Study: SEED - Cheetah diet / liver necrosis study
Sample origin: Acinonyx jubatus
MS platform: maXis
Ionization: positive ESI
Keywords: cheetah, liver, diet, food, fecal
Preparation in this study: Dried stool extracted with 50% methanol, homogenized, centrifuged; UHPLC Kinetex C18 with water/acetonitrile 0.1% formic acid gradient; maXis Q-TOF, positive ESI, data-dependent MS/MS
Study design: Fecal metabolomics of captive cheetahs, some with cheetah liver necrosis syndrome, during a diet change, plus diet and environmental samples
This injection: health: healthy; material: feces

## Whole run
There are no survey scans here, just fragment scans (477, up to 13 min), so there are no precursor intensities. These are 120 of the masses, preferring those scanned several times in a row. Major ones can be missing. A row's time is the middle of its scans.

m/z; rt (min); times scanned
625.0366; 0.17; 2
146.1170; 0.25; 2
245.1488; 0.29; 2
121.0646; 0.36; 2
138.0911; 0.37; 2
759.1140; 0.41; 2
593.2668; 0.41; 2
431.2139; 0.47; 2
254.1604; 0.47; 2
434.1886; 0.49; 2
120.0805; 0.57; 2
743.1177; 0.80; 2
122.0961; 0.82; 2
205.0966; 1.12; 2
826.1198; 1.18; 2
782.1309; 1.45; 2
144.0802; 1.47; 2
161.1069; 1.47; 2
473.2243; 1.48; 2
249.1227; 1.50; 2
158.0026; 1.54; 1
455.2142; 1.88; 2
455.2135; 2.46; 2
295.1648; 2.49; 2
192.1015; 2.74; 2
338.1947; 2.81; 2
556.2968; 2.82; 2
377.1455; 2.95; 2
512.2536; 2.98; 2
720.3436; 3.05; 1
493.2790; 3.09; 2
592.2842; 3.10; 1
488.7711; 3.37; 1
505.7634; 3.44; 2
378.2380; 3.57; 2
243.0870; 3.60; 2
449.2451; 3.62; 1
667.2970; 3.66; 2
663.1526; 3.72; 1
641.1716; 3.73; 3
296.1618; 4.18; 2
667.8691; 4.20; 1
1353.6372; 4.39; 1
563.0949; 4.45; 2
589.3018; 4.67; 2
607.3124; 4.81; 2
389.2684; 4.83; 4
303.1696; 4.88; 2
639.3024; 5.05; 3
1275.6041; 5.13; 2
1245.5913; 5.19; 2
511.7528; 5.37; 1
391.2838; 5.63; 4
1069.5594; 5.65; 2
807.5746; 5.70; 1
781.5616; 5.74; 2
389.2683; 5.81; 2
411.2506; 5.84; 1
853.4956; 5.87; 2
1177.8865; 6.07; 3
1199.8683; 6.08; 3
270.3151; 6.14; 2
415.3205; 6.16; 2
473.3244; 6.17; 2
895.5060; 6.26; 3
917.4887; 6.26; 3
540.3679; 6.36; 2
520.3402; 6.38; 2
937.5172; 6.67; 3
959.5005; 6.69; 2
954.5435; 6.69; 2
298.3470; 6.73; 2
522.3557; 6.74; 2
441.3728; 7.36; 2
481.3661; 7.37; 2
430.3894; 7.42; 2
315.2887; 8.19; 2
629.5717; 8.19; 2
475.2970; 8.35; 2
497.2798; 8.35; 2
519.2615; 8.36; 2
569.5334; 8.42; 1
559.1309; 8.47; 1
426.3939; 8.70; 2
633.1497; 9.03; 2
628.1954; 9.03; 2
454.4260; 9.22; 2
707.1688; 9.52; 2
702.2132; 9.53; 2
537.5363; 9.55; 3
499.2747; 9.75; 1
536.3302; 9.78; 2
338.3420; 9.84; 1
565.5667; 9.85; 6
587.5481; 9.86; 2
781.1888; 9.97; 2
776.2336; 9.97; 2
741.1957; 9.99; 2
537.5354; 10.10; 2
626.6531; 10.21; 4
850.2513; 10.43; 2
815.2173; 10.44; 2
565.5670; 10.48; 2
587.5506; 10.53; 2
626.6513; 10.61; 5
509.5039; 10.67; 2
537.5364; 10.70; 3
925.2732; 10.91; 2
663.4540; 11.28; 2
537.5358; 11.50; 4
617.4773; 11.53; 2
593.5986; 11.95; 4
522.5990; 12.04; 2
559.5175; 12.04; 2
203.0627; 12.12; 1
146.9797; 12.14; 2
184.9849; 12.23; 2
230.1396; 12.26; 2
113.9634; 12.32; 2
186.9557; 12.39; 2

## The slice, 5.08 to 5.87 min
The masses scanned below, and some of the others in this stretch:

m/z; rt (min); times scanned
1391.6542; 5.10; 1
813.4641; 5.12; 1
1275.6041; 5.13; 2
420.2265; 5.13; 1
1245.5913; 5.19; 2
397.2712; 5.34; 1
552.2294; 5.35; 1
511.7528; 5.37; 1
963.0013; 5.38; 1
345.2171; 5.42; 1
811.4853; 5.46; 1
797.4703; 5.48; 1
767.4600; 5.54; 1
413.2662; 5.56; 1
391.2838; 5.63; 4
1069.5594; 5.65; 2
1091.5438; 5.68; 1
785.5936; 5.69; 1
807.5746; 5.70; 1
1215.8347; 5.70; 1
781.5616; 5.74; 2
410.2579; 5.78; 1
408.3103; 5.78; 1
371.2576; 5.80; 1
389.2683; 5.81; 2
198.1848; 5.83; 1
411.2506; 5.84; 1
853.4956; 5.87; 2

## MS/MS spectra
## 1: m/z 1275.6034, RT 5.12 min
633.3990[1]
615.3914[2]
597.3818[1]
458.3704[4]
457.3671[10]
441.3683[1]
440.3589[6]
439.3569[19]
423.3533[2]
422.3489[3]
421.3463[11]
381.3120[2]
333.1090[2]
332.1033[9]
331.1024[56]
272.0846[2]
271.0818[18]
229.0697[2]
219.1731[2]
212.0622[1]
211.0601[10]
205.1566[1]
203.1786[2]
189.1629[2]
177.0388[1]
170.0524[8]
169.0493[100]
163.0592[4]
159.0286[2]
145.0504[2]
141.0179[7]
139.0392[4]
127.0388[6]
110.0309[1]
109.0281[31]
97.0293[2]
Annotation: Likely Soyasaponin Af, CC(=O)OCC1OC(OC2C(O)COC(OC3C(O)C(C)(C)CC4C5=CCC6C7(C)CCC(OC8OC(C(=O)O)C(O)C(O)C8OC8OC(CO)C(O)C(O)C8O)C(C)(CO)C7CCC6(C)C5(C)CCC43C)C2O)C(OC(C)=O)C(OC(C)=O)C1OC(C)=O or a close isomer (C61H94O28, [M+H]+). Estimated probability 0.78. Likely class: Organooxygen compounds.
Annotated peaks:
m/z 457.3671 C30H49O3+
m/z 439.3569 C30H47O2+
m/z 421.3463 C30H45O+
m/z 331.1024 C14H19O9+
m/z 271.0818 C12H15O7+
m/z 211.0601 C10H11O5+
m/z 169.0493 C8H9O4+
m/z 163.0592 C6H11O5+
m/z 141.0179 C6H5O4+
m/z 139.0392 C7H7O3+
m/z 127.0388 C6H7O3+
m/z 109.0281 C6H5O2+

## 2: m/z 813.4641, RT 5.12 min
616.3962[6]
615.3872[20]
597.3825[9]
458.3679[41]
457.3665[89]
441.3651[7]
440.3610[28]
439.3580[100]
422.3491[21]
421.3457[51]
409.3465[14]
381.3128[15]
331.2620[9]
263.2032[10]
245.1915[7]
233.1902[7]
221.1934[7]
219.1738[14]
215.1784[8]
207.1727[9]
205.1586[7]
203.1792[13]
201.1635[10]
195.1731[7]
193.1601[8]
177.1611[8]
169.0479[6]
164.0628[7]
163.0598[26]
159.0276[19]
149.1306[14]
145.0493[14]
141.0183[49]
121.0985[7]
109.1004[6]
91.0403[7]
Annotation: [M+H]+ of C42H68O15; a weak lead is Kudzusaponin SA1, CC1(C)CC2C3=CCC4C5(C)CCC(OC6OC(C(=O)O)C(O)C(O)C6OC6OC(CO)C(O)C(O)C6O)C(C)(CO)C5CCC4(C)C3(C)CCC2(C)C(O)C1O or something close to it. Estimated probability 0.52.
Chance of each structure for C42H68O15 [M+H]+:
35% Kudzusaponin SA1, CC1(C)CC2C3=CCC4C5(C)CCC(OC6OC(C(=O)O)C(O)C(O)C6OC6OC(CO)C(O)C(O)C6O)C(C)(CO)C5CCC4(C)C3(C)CCC2(C)C(O)C1O
4% CC1(CO)CCC2(CO)C(O)CC3(C)C(=CCC4C5(C)CCC(OC6OC(C(=O)O)C(O)C(OC7OC(CO)C(O)C(O)C7O)C6O)C(C)(C)C5CCC43C)C2C1
4% CC1(CO)CC(O)C2(C)CCC3(C)C(=CCC4C5(C)CCC(OC6OC(C(=O)O)C(O)C(O)C6OC6OC(CO)C(O)C(O)C6O)C(C)(CO)C5CCC43C)C2C1
57% none of these
Annotated peaks:
m/z 615.3872 C36H55O8+ loss of C6H14O7
m/z 597.3825 C29H57O12+
m/z 457.3665 C30H49O3+
m/z 439.3580 C30H47O2+
m/z 421.3457 C30H45O+
m/z 409.3465 C29H45O+
m/z 381.3128 C27H41O+
m/z 331.2620 C22H35O2+
m/z 233.1902 C16H25O+
m/z 219.1738 C15H23O+
m/z 215.1784 C16H23+
m/z 207.1727 C14H23O+
m/z 205.1586 C14H21O+
m/z 203.1792 C15H23+
m/z 201.1635 C15H21+
m/z 195.1731 C13H23O+
m/z 163.0598 C6H11O5+
m/z 159.0276 C6H7O5+
m/z 145.0493 C6H9O4+
m/z 141.0183 C6H5O4+
m/z 109.1004 C8H13+

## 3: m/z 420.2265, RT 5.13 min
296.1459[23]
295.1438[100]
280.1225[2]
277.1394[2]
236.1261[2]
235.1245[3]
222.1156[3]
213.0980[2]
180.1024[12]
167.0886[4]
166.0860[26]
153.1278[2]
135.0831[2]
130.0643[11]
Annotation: Ion formula probably C25H30N3O3+. Estimated probability 0.61.
Annotated peaks:
m/z 295.1438 C18H19N2O2+ loss of C7H11NO
m/z 180.1024 C10H14NO2+
m/z 166.0860 C9H12NO2+
m/z 130.0643 C9H8N+

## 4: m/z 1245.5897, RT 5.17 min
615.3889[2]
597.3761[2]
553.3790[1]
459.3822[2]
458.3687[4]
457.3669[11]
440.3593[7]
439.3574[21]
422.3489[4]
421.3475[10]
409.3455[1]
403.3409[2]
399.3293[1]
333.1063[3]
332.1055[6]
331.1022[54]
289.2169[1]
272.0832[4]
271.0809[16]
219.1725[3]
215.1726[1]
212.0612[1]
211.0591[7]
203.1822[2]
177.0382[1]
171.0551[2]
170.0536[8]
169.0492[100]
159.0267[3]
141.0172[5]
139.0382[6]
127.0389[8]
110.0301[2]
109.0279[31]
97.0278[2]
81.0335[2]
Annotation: [M+H]+ of C60H92O27; a weak lead is Soyasaponin Ah, CC(=O)OCC1OC(OC2C(O)COC(OC3C(O)C(C)(C)CC4C5=CCC6C7(C)CCC(OC8OC(C(=O)O)C(O)C(O)C8OC8OCC(O)C(O)C8O)C(C)(CO)C7CCC6(C)C5(C)CCC43C)C2O)C(OC(C)=O)C(OC(C)=O)C1OC(C)=O or something close to it. Estimated probability 0.69. Likely class: Prenol lipids.
Annotated peaks:
m/z 457.3669 C30H49O3+
m/z 439.3574 C30H47O2+
m/z 421.3475 C30H45O+
m/z 331.1022 C14H19O9+
m/z 271.0809 C12H15O7+
m/z 211.0591 C10H11O5+
m/z 169.0492 C8H9O4+
m/z 141.0172 C6H5O4+
m/z 139.0382 C7H7O3+
m/z 127.0389 C6H7O3+
m/z 109.0279 C6H5O2+

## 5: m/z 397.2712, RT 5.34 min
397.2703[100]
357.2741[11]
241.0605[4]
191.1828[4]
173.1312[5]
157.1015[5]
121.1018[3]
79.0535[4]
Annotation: A weak lead: FA 24:5;O, C24H38O3, [M+Na]+. Estimated probability 0.53.
Annotated peaks:
m/z 397.2703 C24H38NaO3+ (precursor)
m/z 173.1312 C13H17+
m/z 157.1015 C12H13+
m/z 121.1018 C9H13+
m/z 79.0535 C6H7+

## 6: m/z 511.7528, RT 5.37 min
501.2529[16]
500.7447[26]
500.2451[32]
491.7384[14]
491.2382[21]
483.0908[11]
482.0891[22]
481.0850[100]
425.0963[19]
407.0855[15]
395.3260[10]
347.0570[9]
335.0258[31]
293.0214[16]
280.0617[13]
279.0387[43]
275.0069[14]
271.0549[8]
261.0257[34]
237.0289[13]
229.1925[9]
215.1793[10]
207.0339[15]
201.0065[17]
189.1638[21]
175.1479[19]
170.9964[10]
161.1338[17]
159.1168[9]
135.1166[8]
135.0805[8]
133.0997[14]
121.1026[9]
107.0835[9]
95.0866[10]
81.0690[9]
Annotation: Small ions: 159.1168 C12H15+, 135.1166 C10H15+, 135.0805 C9H11O+, 81.0690 C6H9+. Formula: undetermined. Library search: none.

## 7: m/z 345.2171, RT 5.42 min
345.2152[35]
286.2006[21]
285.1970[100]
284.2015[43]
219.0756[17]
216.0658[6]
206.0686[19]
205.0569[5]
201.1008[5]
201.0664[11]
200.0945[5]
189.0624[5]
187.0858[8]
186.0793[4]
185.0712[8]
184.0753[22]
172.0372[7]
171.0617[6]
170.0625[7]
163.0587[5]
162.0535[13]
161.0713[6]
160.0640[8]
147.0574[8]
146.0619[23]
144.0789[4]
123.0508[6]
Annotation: Ion C20H29N2O3+, likely [M+H]+ of C20H28N2O3; structure open. Estimated probability 0.84.
Annotated peaks:
m/z 345.2152 C20H29N2O3+ (precursor)
m/z 285.1970 C18H25N2O+ loss of C2H4O2
m/z 284.2015 C19H26NO+ loss of CH3NO2
m/z 219.0756 C11H11N2O3+ loss of C9H18
m/z 216.0658 C12H10NO3+ loss of C8H19N
m/z 206.0686 C10H10N2O3+•
m/z 201.1008 C12H13N2O+ loss of C8H16O2
m/z 201.0664 C11H9N2O2+ loss of C9H20O
m/z 187.0858 C11H11N2O+ loss of C9H18O2
m/z 185.0712 C11H9N2O+ loss of C9H20O2
m/z 184.0753 C12H10NO+ loss of C8H19NO2
m/z 162.0535 C9H8NO2+ loss of C11H21NO
m/z 161.0713 C9H9N2O+ loss of C11H20O2

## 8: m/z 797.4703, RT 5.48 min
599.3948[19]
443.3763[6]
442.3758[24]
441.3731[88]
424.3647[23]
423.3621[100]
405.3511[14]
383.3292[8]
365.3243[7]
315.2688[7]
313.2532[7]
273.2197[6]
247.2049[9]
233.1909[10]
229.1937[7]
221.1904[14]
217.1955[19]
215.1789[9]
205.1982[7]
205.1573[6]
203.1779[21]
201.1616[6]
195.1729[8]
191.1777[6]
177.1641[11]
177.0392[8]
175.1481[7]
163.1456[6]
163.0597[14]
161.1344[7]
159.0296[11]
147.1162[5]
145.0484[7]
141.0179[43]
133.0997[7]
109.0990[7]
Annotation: [M+H]+ of C42H68O14; a weak lead is Soyasaponin III, CC1(C)CC(O)C2(C)CCC3(C)C(=CCC4C5(C)CCC(OC6OC(C(=O)O)C(O)C(O)C6OC6OC(CO)C(O)C(O)C6O)C(C)(CO)C5CCC43C)C2C1 or something close to it. Estimated probability 0.68. Likely class: Prenol lipids.
Annotated peaks:
m/z 441.3731 C30H49O2+
m/z 423.3621 C30H47O+
m/z 405.3511 C30H45+
m/z 383.3292 C27H43O+
m/z 315.2688 C22H35O+
m/z 313.2532 C22H33O+
m/z 273.2197 C19H29O+
m/z 247.2049 C17H27O+
m/z 233.1909 C16H25O+
m/z 229.1937 C17H25+
m/z 221.1904 C15H25O+
m/z 217.1955 C16H25+
m/z 215.1789 C16H23+
m/z 205.1573 C14H21O+
m/z 203.1779 C15H23+
m/z 195.1729 C13H23O+
m/z 191.1777 C14H23+
m/z 177.1641 C13H21+
m/z 177.0392 C6H9O6+
m/z 175.1481 C13H19+
m/z 163.0597 C6H11O5+
m/z 147.1162 C11H15+
m/z 145.0484 C6H9O4+
m/z 141.0179 C6H5O4+

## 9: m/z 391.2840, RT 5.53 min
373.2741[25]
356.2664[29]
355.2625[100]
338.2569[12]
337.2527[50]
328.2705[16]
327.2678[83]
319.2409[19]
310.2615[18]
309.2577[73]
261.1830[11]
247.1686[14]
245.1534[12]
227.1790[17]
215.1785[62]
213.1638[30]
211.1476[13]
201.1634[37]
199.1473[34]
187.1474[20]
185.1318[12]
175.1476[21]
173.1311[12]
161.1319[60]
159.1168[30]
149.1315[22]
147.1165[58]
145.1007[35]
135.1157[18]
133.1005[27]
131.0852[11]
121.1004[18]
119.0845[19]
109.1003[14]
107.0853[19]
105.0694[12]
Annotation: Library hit: 12-Ketolithocholic acid; C24H38O4; [M+H]+; CC(CCC(=O)O)C1CCC2C3CCC4CC(O)CCC4(C)C3CC(=O)C12C. Class: Lipids and lipid-like molecules / Steroids and steroid derivatives.
Annotated peaks:
m/z 373.2741 C24H37O3+ loss of H2O
m/z 355.2625 C24H35O2+ loss of 2 H2O
m/z 337.2527 C24H33O+ loss of 3 H2O
m/z 327.2678 C23H35O+ loss of CH2O2 + H2O
m/z 319.2409 C24H31+
m/z 309.2577 C23H33+
m/z 261.1830 C17H25O2+ loss of C7H14O2
m/z 247.1686 C16H23O2+ loss of C8H16O2
m/z 245.1534 C16H21O2+ loss of C8H18O2
m/z 227.1790 C17H23+ loss of C7H16O4
m/z 215.1785 C16H23+ loss of C8H16O4
m/z 213.1638 C16H21+ loss of C8H18O4
m/z 211.1476 C16H19+
m/z 201.1634 C15H21+ loss of C9H18O4
m/z 199.1473 C15H19+ loss of C9H20O4
m/z 187.1474 C14H19+
m/z 185.1318 C14H17+
m/z 175.1476 C13H19+
m/z 173.1311 C13H17+
m/z 161.1319 C12H17+
m/z 159.1168 C12H15+
m/z 149.1315 C11H17+
m/z 147.1165 C11H15+
m/z 145.1007 C11H13+
m/z 135.1157 C10H15+
m/z 133.1005 C10H13+
m/z 131.0852 C10H11+
m/z 121.1004 C9H13+
m/z 119.0845 C9H11+
m/z 109.1003 C8H13+
m/z 107.0853 C8H11+
m/z 105.0694 C8H9+

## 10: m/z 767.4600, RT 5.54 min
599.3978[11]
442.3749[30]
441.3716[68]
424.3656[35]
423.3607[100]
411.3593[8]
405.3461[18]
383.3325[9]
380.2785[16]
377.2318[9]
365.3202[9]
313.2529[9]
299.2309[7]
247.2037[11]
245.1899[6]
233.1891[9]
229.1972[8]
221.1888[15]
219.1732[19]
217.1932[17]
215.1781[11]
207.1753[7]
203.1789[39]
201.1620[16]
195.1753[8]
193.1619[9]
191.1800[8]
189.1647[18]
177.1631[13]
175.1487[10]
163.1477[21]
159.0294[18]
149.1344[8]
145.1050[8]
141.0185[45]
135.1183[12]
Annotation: Likely Soyasaponin IV, CC1(C)CC(O)C2(C)CCC3(C)C(=CCC4C5(C)CCC(OC6OC(C(=O)O)C(O)C(O)C6OC6OCC(O)C(O)C6O)C(C)(CO)C5CCC43C)C2C1 or a close isomer (C41H66O13, [M+H]+). Estimated probability 0.83.
Chance of each structure for C41H66O13 [M+H]+:
31% Soyasaponin IV, CC1(C)CC(O)C2(C)CCC3(C)C(=CCC4C5(C)CCC(OC6OC(C(=O)O)C(O)C(O)C6OC6OCC(O)C(O)C6O)C(C)(CO)C5CCC43C)C2C1
5% CC1(C)CC(O)C2(C)CCC3(C)C(=CCC4C5(C)CCC(OC6OC(C(=O)O)C(O)C(O)C6OC6OC(CO)C(O)C6O)C(C)(CO)C5CCC43C)C2C1
64% none of these
Annotated peaks:
m/z 599.3978 C29H59O12+ loss of C12H8O
m/z 441.3716 C30H49O2+
m/z 423.3607 C30H47O+
m/z 411.3593 C29H47O+
m/z 377.2318 C22H33O5+
m/z 365.3202 C27H41+
m/z 313.2529 C22H33O+
m/z 247.2037 C17H27O+
m/z 245.1899 C17H25O+
m/z 233.1891 C16H25O+
m/z 221.1888 C15H25O+
m/z 219.1732 C15H23O+
m/z 217.1932 C16H25+
m/z 215.1781 C16H23+
m/z 203.1789 C15H23+
m/z 201.1620 C15H21+
m/z 191.1800 C14H23+
m/z 177.1631 C13H21+
m/z 175.1487 C13H19+
m/z 163.1477 C12H19+
m/z 159.0294 C6H7O5+
m/z 141.0185 C6H5O4+

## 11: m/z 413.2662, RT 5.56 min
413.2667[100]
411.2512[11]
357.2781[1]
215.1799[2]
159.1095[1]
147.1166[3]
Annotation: Appears at about the same time as scan 9, and the two masses fit one molecule, C24H38O4, as [M+H]+ there and [M+Na]+ here. So this ion is probably C24H38NaO4+.

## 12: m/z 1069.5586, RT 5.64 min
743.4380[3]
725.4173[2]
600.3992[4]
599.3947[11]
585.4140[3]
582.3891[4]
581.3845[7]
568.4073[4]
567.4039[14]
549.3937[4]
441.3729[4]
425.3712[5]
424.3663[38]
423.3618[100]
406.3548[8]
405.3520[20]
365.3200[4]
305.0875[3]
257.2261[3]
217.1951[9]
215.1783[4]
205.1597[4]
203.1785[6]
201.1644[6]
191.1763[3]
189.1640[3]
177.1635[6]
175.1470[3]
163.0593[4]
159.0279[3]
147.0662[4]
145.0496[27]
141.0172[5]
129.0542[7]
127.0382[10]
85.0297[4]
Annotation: Likely Soyasaponin bg, CC1=C(O)C(=O)CC(OC2CC(C)(C)CC3C4=CCC5C6(C)CCC(OC7OC(C(=O)O)C(O)C(O)C7OC7OC(CO)C(O)C(O)C7OC7OC(C)C(O)C(O)C7O)C(C)(CO)C6CCC5(C)C4(C)CCC23C)O1 or a close isomer (C54H84O21, [M+H]+). Estimated probability 0.72.
Annotated peaks:
m/z 599.3947 C36H55O7+
m/z 441.3729 C30H49O2+
m/z 423.3618 C30H47O+
m/z 405.3520 C30H45+
m/z 217.1951 C16H25+
m/z 215.1783 C16H23+
m/z 203.1785 C15H23+
m/z 201.1644 C15H21+
m/z 177.1635 C13H21+
m/z 163.0593 C6H11O5+
m/z 145.0496 C6H9O4+
m/z 141.0172 C6H5O4+
m/z 129.0542 C6H9O3+
m/z 127.0382 C6H7O3+

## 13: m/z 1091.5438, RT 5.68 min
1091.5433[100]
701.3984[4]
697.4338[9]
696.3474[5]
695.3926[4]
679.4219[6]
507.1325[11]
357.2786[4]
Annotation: Elutes with scan 12, and the two masses fit one molecule, C54H84O21, as [M+H]+ there and [M+Na]+ here. [M+Na]+ of C54H84O21; a weak lead is Soyasaponin bg, CC1=C(O)C(=O)CC(OC2CC(C)(C)CC3C4=CCC5C6(C)CCC(OC7OC(C(=O)O)C(O)C(O)C7OC7OC(CO)C(O)C(O)C7OC7OC(C)C(O)C(O)C7O)C(C)(CO)C6CCC5(C)C4(C)CCC23C)O1 or something close to it. Estimated probability 0.68. Likely class: Prenol lipids. A better scan would help confirm this.
Annotated peaks:
m/z 1091.5433 C54H84NaO21+ (precursor)
m/z 701.3984 C41H58NaO8+
m/z 695.3926 C35H60NaO12+
m/z 357.2786 C24H37O2+

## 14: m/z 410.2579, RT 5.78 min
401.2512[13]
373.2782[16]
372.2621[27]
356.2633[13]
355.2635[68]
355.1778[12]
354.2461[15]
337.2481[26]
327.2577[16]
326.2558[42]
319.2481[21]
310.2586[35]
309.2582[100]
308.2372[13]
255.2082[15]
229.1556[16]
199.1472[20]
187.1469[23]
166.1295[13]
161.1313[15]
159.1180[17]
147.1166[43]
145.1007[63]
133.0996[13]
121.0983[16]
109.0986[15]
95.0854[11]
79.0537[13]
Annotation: Small ions: 161.1313 C12H17+, 147.1166 C11H15+, 145.1007 C11H13+, 95.0854 C7H11+, 79.0537 C6H7+. Formula: undetermined. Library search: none.

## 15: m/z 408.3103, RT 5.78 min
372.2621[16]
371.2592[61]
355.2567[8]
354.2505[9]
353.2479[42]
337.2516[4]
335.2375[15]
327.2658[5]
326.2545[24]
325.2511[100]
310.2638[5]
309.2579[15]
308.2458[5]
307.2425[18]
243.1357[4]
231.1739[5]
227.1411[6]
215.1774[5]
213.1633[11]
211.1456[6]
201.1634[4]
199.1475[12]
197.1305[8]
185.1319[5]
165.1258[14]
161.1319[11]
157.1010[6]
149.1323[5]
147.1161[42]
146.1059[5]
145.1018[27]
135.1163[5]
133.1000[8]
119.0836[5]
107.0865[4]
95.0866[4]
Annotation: Likely 12-Ketolithocholic acid, CC(CCC(=O)O)C1CCC2C3CCC4CC(O)CCC4(C)C3CC(=O)C12C or a close isomer (C24H38O4, [M+NH4]+). Estimated probability 0.85. Likely class: Steroids and steroid derivatives.
Chance of each structure for C24H38O4 [M+NH4]+:
39% 12-Ketolithocholic acid, CC(CCC(=O)O)C1CCC2C3CCC4CC(O)CCC4(C)C3CC(=O)C12C
8% 7alpha-hydroxy-3-oxo-5beta-cholan-24-oate, CC(CCC(=O)O)C1CCC2C3C(O)CC4CC(=O)CCC4(C)C3CCC12C
5% 7beta-Hydroxy-12-oxo-5beta-cholan-24-oic Acid, CC(CCC(=O)O)C1CCC2C3C(O)CC4CCCCC4(C)C3CC(=O)C12C
3% CC(CCC(=O)O)C1CCC2C3CC(=O)C4CC(O)CCC4(C)C3CCC12C
45% none of these
Annotated peaks:
m/z 337.2516 C24H33O+
m/z 327.2658 C23H35O+
m/z 325.2511 C23H33O+
m/z 309.2579 C23H33+
m/z 307.2425 C23H31+
m/z 231.1739 C16H23O+ loss of C8H19NO3
m/z 213.1633 C16H21+
m/z 201.1634 C15H21+
m/z 199.1475 C15H19+
m/z 185.1319 C14H17+
m/z 161.1319 C12H17+
m/z 157.1010 C12H13+
m/z 149.1323 C11H17+
m/z 147.1161 C11H15+
m/z 145.1018 C11H13+
m/z 135.1163 C10H15+
m/z 133.1000 C10H13+

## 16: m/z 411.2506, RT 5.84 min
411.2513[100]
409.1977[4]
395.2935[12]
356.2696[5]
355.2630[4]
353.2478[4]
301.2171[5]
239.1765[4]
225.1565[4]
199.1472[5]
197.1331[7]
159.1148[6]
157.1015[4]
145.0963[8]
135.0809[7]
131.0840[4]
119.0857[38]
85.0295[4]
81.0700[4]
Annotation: Ion C24H36NaO4+, likely [M+Na]+ of C24H36O4; structure open. Estimated probability 0.82. Likely class: Steroids and steroid derivatives.
Chance of each structure for C24H36O4 [M+Na]+:
39% 3,12-Diketocholanic acid, CC(CCC(=O)O)C1CCC2C3CCC4CC(=O)CCC4(C)C3CC(=O)C12C
16% 7alpha-hydroxy-3-oxochol-4-en-24-oate, CC(CCC(=O)O)C1CCC2C3C(O)CC4=CC(=O)CCC4(C)C3CCC12C
8% 3,6-Diketocholanic acid, CC(CCC(=O)O)C1CCC2C3CC(=O)C4CC(=O)CCC4(C)C3CCC12C
5% CC(CCC(=O)O)C1CC(=O)C2=C3CCC4CC(O)CCC4(C)C3CCC21C
32% none of these
Annotated peaks:
m/z 411.2513 C24H36NaO4+ (precursor)
m/z 353.2478 C24H33O2+
m/z 301.2171 C20H29O2+ loss of C4H7NaO2
m/z 199.1472 C15H19+
m/z 197.1331 C15H17+
m/z 157.1015 C12H13+
m/z 135.0809 C9H11O+
m/z 119.0857 C9H11+
m/z 81.0700 C6H9+

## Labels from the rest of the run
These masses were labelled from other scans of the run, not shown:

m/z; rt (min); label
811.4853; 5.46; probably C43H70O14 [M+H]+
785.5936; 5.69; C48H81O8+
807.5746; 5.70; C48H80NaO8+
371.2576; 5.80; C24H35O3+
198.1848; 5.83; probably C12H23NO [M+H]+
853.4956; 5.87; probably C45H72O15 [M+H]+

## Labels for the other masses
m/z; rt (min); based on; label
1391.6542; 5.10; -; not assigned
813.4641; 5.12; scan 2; tentatively Kudzusaponin SA1 or an isomer, C42H68O15 [M+H]+
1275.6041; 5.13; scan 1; likely Soyasaponin Af or an isomer, C61H94O28 [M+H]+
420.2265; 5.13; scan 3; tentatively C25H30N3O3+
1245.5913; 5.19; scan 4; tentatively Soyasaponin Ah or an isomer, C60H92O27 [M+H]+
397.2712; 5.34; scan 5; tentatively FA 24:5;O, C24H38O3 [M+Na]+
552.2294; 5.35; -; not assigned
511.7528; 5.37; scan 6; not assigned
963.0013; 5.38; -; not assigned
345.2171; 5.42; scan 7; probably C20H28N2O3 [M+H]+
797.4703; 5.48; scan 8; tentatively Soyasaponin III or an isomer, C42H68O14 [M+H]+
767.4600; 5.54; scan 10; likely Soyasaponin IV or an isomer, C41H66O13 [M+H]+
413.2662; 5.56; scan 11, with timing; probably [M+Na]+ of the molecule that gives 391.2838 (putatively 12-Ketolithocholic acid)
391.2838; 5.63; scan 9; putatively 12-Ketolithocholic acid, C24H38O4 [M+H]+
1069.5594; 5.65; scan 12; likely Soyasaponin bg or an isomer, C54H84O21 [M+H]+
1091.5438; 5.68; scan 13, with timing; probably [M+Na]+ of the molecule that gives 1069.5594 (likely Soyasaponin bg or an isomer)
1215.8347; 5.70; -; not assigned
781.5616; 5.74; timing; probably [2M+H]+ of the molecule that gives 408.3103 (likely 12-Ketolithocholic acid or an isomer)
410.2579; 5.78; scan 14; not assigned
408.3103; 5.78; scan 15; likely 12-Ketolithocholic acid or an isomer, C24H38O4 [M+NH4]+
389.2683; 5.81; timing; probably [M+H]+ of the molecule that gives 411.2506 (C24H36O4)
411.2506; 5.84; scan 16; probably C24H36O4 [M+Na]+

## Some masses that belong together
- At 5.63 min, 2 masses probably come from one molecule, putatively 12-Ketolithocholic acid (C24H38O4): 391.2838 [M+H]+ and 413.2662 [M+Na]+.
- At 5.65 min, 2 masses probably come from one molecule, likely Soyasaponin bg or an isomer (C54H84O21): 1069.5594 [M+H]+ and 1091.5438 [M+Na]+.
- At 5.78 min, 2 masses probably come from one molecule, likely 12-Ketolithocholic acid or an isomer (C24H38O4): 408.3103 [M+NH4]+ and 781.5616 [2M+H]+.
- At 5.84 min, 2 masses probably come from one molecule, C24H36O4: 411.2506 [M+Na]+ and 389.2683 [M+H]+.